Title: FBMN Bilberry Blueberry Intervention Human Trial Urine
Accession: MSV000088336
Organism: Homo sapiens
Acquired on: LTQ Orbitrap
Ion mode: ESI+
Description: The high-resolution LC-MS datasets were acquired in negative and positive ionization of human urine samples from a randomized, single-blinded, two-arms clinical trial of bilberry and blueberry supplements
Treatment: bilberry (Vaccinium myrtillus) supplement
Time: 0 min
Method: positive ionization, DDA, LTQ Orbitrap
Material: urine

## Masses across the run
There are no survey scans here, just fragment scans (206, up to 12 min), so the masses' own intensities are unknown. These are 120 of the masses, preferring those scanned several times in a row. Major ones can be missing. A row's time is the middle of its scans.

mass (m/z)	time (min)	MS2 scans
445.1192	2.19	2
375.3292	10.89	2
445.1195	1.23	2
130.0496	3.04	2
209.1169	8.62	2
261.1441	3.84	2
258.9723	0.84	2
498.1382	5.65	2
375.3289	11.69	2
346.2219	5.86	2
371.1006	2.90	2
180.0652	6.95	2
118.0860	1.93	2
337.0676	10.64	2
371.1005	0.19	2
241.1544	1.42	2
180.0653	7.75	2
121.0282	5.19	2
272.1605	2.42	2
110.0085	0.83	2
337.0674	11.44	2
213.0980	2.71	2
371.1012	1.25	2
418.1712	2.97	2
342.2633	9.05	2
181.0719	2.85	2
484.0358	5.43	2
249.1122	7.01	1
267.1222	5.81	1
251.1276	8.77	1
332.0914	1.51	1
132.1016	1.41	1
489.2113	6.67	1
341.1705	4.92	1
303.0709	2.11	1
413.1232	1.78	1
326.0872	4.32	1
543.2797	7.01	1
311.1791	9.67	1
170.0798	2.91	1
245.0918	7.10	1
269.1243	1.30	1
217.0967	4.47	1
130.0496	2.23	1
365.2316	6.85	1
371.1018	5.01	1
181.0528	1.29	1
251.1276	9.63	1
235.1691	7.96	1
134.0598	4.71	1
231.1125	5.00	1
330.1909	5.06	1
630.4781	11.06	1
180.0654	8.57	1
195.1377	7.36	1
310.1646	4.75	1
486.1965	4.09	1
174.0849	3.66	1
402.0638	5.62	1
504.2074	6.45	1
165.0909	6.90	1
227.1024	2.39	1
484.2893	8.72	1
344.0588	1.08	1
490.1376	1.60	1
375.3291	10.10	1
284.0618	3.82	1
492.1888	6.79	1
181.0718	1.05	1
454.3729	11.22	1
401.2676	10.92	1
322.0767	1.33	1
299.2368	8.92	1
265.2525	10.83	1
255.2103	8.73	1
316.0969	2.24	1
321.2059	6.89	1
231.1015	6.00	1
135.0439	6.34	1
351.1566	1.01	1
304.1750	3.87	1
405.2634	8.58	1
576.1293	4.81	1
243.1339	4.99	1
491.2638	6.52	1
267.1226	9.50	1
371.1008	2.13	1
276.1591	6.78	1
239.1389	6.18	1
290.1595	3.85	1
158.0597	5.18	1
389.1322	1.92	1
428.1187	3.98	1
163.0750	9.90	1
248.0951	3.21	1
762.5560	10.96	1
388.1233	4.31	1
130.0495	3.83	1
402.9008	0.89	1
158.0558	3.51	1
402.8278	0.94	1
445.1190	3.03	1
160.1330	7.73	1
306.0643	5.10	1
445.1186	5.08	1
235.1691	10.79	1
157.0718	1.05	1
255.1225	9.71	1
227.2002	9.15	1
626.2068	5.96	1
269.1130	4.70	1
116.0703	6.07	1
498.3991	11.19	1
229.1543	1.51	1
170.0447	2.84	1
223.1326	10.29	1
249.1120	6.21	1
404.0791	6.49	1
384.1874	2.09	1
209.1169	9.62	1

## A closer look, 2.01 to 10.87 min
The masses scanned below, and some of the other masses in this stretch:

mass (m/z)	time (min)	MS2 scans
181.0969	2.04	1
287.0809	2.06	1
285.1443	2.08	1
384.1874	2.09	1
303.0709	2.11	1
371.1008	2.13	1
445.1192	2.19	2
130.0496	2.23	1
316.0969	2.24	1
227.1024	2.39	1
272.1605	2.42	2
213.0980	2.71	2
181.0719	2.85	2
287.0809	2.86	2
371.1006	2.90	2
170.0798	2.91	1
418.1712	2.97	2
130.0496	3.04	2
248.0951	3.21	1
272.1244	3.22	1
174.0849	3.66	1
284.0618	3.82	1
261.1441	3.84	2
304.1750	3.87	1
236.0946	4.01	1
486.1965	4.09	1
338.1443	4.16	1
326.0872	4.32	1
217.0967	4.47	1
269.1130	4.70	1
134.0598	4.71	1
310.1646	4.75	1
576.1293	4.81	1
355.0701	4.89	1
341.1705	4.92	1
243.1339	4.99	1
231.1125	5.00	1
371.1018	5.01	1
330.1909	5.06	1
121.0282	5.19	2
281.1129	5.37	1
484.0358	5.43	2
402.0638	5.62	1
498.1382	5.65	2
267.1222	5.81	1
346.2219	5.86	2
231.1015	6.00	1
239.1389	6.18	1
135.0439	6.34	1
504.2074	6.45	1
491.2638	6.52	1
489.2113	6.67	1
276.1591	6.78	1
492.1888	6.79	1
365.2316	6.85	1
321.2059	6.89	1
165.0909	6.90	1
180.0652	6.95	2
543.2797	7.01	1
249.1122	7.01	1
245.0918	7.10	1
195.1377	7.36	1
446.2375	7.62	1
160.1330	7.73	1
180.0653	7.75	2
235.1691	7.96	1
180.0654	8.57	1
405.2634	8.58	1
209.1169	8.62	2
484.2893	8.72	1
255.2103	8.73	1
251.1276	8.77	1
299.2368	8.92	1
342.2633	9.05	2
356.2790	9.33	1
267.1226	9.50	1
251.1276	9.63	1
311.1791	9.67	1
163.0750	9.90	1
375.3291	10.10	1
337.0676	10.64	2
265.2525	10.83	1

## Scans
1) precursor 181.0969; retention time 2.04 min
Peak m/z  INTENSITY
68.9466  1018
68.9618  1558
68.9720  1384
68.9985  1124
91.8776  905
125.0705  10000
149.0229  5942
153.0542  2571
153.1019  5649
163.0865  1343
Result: The ion is C9H13N2O2+.
Peak formulas, by exact mass:
- 125.0705 C6H9N2O+ (C3H4O lost)
- 153.1019 C8H13N2O+ (CO lost)
- 163.0865 C9H11N2O+ (H2O lost)

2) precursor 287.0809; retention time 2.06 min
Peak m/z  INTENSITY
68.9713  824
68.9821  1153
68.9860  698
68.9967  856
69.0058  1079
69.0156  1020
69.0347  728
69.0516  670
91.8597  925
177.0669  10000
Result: C9H21O6P2+; most likely C9H20O6P2 as [M+H]+. No structure assigned. This scan alone may not settle the call.
Ranked candidates for C9H20O6P2 [M+H]+:
- CCC1(COP(C)(=O)OC)COP(C)(=O)OC1: 24%
- other: 76%
Peak formulas, by exact mass:
- 68.9967 C3HO2+
- 177.0669 C7H14O3P+

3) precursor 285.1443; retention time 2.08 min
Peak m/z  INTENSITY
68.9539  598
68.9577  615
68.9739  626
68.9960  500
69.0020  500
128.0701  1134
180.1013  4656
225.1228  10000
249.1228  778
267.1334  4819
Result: C13H21N2O5+; most likely C13H20N2O5 as [M+H]+. No structure assigned. Likely class: Carboxylic acids and derivatives.
Peak formulas, by exact mass:
- 68.9960 C3HO2+
- 128.0701 C6H10NO2+
- 180.1013 C10H14NO2+
- 225.1228 C11H17N2O3+ (C2H4O2 lost)
- 249.1228 C13H17N2O3+ (2 H2O lost)
- 267.1334 C13H19N2O4+ (H2O lost)

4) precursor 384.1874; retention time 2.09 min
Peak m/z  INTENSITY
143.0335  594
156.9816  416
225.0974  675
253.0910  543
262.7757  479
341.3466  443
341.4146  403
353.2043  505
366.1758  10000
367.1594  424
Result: Tentative composition C16H26N5O6+.
Peak formulas, by exact mass:
- 225.0974 C9H13N4O3+
- 366.1758 C16H24N5O5+ (H2O lost)
- 367.1594 C16H23N4O6+ (NH3 lost)

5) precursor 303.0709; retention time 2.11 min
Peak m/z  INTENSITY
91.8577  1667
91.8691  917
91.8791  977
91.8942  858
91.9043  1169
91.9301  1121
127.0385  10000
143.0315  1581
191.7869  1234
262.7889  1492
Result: Tentative composition C12H15O9+. This ion alone may not settle the call.
Peak formulas, by exact mass:
- 127.0385 C6H7O3+

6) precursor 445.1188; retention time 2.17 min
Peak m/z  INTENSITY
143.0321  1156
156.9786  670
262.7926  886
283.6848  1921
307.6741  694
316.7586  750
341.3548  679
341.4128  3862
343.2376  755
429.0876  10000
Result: Reads as siloxane background ion. This scan alone may not settle the call.

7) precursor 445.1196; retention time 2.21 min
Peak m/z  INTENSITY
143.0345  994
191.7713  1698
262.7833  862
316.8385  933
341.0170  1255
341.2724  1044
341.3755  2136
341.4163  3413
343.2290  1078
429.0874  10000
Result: Reads as siloxane background ion. This scan alone may not settle the call.

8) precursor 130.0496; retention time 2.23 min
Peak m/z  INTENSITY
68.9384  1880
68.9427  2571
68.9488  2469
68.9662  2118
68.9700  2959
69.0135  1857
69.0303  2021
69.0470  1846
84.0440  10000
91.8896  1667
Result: C5H8NO3+; most likely C5H7NO3 as [M+H]+. No structure assigned. Some main peaks are unassigned, so the spectrum may be mixed.

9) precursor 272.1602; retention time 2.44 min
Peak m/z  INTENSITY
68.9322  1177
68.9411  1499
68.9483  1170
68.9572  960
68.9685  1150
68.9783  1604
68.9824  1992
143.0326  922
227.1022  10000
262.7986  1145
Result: Tentative composition C12H22N3O4+.
Peak formulas, by exact mass:
- 227.1022 C10H15N2O4+ (C2H7N lost)

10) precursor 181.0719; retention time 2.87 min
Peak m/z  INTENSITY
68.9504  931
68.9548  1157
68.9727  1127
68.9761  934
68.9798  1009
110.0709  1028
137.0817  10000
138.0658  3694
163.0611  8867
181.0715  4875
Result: [M+H]+ of C7H8N4O2; best candidate, uncertain: Theobromine, Cn1cnc2c1c(=O)[nH]c(=O)n2C.
Ranked candidates for C7H8N4O2 [M+H]+:
- Theobromine, Cn1cnc2c1c(=O)[nH]c(=O)n2C: 62%
- Paraxanthine, Cn1c(O)nc2ncn(C)c2c1=O: 4%
- other: 34%
Peak formulas, by exact mass:
- 110.0709 C5H8N3+ (C2HNO2 lost)
- 137.0817 C6H9N4+ (CO2 lost)
- 138.0658 C6H8N3O+ (HNCO lost)
- 163.0611 C7H7N4O+ (H2O lost)
- 181.0715 C7H9N4O2+ precursor

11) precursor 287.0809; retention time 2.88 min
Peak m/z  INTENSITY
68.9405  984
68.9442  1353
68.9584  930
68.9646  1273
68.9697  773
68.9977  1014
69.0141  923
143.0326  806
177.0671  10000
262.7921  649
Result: Tentative composition C9H21O6P2+. This scan alone may not settle the call.
Ranked candidates for C9H20O6P2 [M+H]+:
- CCC1(COP(C)(=O)OC)COP(C)(=O)OC1: 24%
- other: 76%
Peak formulas, by exact mass:
- 68.9977 C3HO2+
- 177.0671 C7H14O3P+

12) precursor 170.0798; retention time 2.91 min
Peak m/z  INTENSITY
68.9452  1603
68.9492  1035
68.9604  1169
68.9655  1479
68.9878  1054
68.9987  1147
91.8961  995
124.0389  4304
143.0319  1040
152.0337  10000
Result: Neutral losses: C2H6O to 124.0389.

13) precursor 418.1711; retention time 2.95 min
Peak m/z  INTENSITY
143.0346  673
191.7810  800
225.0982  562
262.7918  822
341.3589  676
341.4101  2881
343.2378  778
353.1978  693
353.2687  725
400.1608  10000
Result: Neutral losses: H2O to 400.1608.

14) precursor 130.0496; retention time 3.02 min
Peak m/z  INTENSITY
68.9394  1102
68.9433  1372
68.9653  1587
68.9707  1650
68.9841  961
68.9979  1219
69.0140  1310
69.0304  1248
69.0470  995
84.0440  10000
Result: C5H8NO3+; most likely C5H7NO3 as [M+H]+. No structure assigned.
Peak formulas, by exact mass:
- 68.9979 C3HO2+ (C2H7NO lost)
- 84.0440 C4H6NO+ (CH2O2 lost)

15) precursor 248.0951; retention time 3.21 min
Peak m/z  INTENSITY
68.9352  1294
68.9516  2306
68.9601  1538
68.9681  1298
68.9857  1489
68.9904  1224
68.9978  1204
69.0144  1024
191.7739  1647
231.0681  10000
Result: Neutral losses: NH3 to 231.0681.

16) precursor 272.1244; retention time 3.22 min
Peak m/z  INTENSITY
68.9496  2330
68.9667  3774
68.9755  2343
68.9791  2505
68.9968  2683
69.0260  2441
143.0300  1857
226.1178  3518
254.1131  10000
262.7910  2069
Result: Tentative composition C11H18N3O5+. This scan alone may not settle the call. Some main peaks are unassigned, so the spectrum may be mixed.

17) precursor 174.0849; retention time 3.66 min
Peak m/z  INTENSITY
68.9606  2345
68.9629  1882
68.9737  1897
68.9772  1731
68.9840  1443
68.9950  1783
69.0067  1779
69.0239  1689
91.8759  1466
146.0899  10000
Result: Neutral losses: CO to 146.0899.

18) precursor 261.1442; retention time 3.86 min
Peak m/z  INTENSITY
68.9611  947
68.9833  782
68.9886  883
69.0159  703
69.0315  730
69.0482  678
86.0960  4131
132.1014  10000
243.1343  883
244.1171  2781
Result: [M+H]+ of C11H20N2O5; probably gamma-Glutamylleucine, CC(C)CC(NC(=O)CCC(N)C(=O)O)C(=O)O or a near isomer. Likely class: Carboxylic acids and derivatives.
Ranked candidates for C11H20N2O5 [M+H]+:
- gamma-Glutamylleucine, CC(C)CC(NC(=O)CCC(N)C(=O)O)C(=O)O: 43%
- gamma-Glu-Ile, CCC(C)C(NC(=O)CCC(N)C(=O)O)C(=O)O: 12%
- other: 45%
Peak formulas, by exact mass:
- 86.0960 C5H12N+
- 132.1014 C6H14NO2+
- 243.1343 C11H19N2O4+ (H2O lost)
- 244.1171 C11H18NO5+ (NH3 lost)

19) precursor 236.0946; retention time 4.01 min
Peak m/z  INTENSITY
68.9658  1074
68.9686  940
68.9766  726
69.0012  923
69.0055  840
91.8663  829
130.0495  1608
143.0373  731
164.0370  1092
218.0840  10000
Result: Tentative composition C9H18NO4S+.
Peak formulas, by exact mass:
- 130.0495 C5H8NO3+
- 164.0370 C5H10NO3S+ (C4H8O lost)
- 218.0840 C9H16NO3S+ (H2O lost)

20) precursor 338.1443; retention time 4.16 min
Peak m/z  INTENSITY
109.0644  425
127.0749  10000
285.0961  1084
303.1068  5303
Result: C13H24NO9+; most likely C13H20O9 as [M+NH4]+. No structure assigned.
Peak formulas, by exact mass:
- 109.0644 C7H9O+
- 127.0749 C7H11O2+
- 285.0961 C13H17O7+ (2 H2O + NH3 lost)
- 303.1068 C13H19O8+ (H2O + NH3 lost)

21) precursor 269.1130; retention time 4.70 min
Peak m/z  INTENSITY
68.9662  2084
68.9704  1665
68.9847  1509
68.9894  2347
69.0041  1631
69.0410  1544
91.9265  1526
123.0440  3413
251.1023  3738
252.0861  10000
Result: The ion is C12H17N2O5+. Some main peaks are unassigned, so the spectrum may be mixed.

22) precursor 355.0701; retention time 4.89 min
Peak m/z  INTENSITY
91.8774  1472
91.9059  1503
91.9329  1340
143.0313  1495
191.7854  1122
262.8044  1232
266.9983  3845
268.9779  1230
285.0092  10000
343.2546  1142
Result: Reads as inorganic or metal-containing ion.

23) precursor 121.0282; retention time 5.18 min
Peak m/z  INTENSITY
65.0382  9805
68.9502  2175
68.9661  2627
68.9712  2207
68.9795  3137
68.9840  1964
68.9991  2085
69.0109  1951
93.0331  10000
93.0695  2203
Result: The ion is C7H5O2+. Some main peaks are unassigned, so the spectrum may be mixed.

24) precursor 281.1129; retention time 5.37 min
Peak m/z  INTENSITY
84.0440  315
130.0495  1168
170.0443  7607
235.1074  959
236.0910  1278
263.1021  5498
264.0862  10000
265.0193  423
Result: C13H17N2O5+; most likely C13H16N2O5 as [M+H]+. No structure assigned.
Ranked candidates for C13H16N2O5 [M+H]+:
- 5-amino-5-oxo-2-[(2-phenoxyacetyl)amino]pentanoic acid, NC(=O)CCC(NC(=O)COc1ccccc1)C(=O)O (in silico): 22%
- other: 78%
Peak formulas, by exact mass:
- 130.0495 C5H8NO3+
- 170.0443 C7H8NO4+
- 235.1074 C12H15N2O3+ (CH2O2 lost)
- 236.0910 C12H14NO4+ (CH3NO lost)
- 263.1021 C13H15N2O4+ (H2O lost)
- 264.0862 C13H14NO5+ (NH3 lost)

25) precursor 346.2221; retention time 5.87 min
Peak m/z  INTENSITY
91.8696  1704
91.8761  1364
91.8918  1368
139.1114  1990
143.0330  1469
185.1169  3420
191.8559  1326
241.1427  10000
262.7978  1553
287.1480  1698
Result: Tentative composition C17H32NO6+.
Peak formulas, by exact mass:
- 139.1114 C9H15O+
- 185.1169 C10H17O3+
- 241.1427 C13H21O4+
- 287.1480 C14H23O6+ (C3H9N lost)

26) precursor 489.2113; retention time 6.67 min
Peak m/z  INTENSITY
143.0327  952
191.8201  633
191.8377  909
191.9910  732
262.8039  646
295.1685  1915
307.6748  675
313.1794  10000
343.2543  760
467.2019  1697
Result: Tentative composition C26H33O9+.
Peak formulas, by exact mass:
- 295.1685 C20H23O2+
- 313.1794 C20H25O3+

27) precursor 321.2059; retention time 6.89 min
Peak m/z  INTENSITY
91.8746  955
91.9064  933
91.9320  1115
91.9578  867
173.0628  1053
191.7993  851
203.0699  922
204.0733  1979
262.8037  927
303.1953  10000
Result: C19H29O4+; most likely C19H28O4 as [M+H]+. No structure assigned.
Peak formulas, by exact mass:
- 303.1953 C19H27O3+ (H2O lost)

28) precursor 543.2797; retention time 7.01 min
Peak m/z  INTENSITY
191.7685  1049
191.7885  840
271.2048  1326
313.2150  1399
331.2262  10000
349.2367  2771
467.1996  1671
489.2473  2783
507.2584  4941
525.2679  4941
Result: The ion is C27H43O11+.
Ranked candidates for C27H42O11 [M+H]+:
- Cortolone-3-glucuronide, CC12CC(OC3OC(C(=O)O)C(O)C(O)C3O)CCC1CCC1C2C(=O)CC2(C)C1CCC2(O)C(O)CO: 28%
- CC12CCC(OC3OC(C(=O)O)C(O)C(O)C3O)CC1CCC1C2C(=O)CC2(C)C1CCC2(O)C(O)CO: 17%
- other: 55%
Peak formulas, by exact mass:
- 271.2048 C19H27O+
- 313.2150 C21H29O2+
- 331.2262 C21H31O3+
- 349.2367 C21H33O4+
- 489.2473 C27H37O8+ (3 H2O lost)
- 507.2584 C27H39O9+ (2 H2O lost)
- 525.2679 C27H41O10+ (H2O lost)

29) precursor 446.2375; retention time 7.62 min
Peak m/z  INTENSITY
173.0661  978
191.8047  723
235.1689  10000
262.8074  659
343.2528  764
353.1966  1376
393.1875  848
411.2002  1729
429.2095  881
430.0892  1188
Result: Tentative composition C21H36NO9+.
Peak formulas, by exact mass:
- 235.1689 C15H23O2+
- 411.2002 C21H31O8+ (H2O + NH3 lost)
- 429.2095 C21H33O9+ (NH3 lost)

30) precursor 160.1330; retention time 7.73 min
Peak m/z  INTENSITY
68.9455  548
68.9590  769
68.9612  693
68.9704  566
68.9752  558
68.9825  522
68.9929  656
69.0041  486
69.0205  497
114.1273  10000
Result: The ion is C8H18NO2+. Likely class: Carboxylic acids and derivatives.
Peak formulas, by exact mass:
- 114.1273 C7H16N+ (CH2O2 lost)

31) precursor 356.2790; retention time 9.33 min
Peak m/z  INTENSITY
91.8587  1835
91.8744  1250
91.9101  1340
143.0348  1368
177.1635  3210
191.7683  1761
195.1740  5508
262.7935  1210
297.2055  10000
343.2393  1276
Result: The ion is C20H38NO4+.
Peak formulas, by exact mass:
- 177.1635 C13H21+
- 195.1740 C13H23O+
- 297.2055 C17H29O4+ (C3H9N lost)

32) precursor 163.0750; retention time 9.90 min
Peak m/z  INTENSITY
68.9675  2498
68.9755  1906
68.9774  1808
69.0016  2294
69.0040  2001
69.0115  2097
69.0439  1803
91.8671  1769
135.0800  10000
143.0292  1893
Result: Tentative composition C10H11O2+. Some main peaks are unassigned, so the spectrum may be mixed.

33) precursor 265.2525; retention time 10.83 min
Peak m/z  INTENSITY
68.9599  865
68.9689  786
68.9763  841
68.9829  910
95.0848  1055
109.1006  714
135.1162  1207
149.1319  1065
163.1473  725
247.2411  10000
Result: The ion is C18H33O+.
Peak formulas, by exact mass:
- 95.0848 C7H11+
- 109.1006 C8H13+
- 135.1162 C10H15+
- 149.1319 C11H17+
- 163.1473 C12H19+
- 247.2411 C18H31+ (H2O lost)

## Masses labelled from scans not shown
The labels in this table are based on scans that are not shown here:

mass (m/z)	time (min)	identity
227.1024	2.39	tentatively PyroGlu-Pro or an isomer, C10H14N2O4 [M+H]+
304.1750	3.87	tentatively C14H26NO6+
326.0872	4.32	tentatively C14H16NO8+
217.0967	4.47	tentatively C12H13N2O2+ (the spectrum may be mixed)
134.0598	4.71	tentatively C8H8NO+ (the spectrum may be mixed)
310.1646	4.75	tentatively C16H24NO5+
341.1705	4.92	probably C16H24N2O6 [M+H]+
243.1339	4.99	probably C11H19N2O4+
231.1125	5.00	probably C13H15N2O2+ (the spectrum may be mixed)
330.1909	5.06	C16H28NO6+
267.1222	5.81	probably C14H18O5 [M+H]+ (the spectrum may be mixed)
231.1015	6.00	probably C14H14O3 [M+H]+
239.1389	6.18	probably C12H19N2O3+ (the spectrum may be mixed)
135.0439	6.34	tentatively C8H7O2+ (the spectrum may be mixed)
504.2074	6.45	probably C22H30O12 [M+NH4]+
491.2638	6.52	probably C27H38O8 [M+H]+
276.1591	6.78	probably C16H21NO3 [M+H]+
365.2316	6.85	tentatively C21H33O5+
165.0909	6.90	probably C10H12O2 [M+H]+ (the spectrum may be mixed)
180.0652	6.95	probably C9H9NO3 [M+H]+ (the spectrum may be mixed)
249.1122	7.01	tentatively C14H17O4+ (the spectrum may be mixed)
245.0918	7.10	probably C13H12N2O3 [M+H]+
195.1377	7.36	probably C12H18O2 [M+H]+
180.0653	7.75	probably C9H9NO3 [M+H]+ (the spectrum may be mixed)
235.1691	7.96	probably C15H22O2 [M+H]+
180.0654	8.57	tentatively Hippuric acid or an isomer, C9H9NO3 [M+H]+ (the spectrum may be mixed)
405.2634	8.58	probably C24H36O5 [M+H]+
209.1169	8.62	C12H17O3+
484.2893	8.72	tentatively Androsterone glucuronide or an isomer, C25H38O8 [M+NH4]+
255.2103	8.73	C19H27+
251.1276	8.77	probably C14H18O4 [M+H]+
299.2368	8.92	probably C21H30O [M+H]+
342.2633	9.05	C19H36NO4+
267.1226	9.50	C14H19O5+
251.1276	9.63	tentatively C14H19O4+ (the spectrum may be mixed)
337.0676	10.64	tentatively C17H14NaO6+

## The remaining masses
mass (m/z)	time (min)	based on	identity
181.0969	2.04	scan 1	C9H13N2O2+
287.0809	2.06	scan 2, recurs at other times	probably C9H20O6P2 [M+H]+ (perhaps background, or a peak's tail)
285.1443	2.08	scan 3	probably C13H20N2O5 [M+H]+
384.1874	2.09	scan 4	tentatively C16H26N5O6+
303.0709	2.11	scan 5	tentatively C12H15O9+
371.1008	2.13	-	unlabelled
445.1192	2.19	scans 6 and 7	probably a siloxane background ion
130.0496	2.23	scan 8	probably C5H7NO3 [M+H]+ (the spectrum may be mixed)
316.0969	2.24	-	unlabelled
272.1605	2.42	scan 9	tentatively C12H22N3O4+
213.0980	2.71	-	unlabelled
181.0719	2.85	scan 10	tentatively Theobromine, C7H8N4O2 [M+H]+
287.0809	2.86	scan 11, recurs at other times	tentatively C9H21O6P2+ (perhaps background, or a peak's tail)
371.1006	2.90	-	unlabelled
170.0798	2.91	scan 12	unlabelled
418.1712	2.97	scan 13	unlabelled
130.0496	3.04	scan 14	probably C5H7NO3 [M+H]+
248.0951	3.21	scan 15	unlabelled
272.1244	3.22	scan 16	tentatively C11H18N3O5+ (the spectrum may be mixed)
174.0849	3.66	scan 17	unlabelled
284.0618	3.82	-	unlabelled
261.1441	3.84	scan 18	likely gamma-Glutamylleucine or an isomer, C11H20N2O5 [M+H]+
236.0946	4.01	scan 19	tentatively C9H18NO4S+
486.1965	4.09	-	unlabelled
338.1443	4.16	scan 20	probably C13H20O9 [M+NH4]+
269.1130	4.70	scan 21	probably C12H17N2O5+ (the spectrum may be mixed)
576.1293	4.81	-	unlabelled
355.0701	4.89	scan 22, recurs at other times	probably an inorganic or metal-containing ion (perhaps background, or a peak's tail)
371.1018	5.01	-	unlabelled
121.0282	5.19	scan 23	probably C7H5O2+ (the spectrum may be mixed)
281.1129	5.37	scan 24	probably C13H16N2O5 [M+H]+
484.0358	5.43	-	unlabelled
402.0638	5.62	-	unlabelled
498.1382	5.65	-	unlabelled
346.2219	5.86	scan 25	tentatively C17H32NO6+
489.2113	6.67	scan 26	tentatively C26H33O9+
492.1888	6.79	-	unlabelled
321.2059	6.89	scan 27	probably C19H28O4 [M+H]+
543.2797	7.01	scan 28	C27H43O11+
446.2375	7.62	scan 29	tentatively C21H36NO9+
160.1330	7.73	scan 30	C8H18NO2+
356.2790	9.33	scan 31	C20H38NO4+
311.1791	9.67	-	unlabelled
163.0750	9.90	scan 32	tentatively C10H11O2+ (the spectrum may be mixed)
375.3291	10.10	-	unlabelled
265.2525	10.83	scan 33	C18H33O+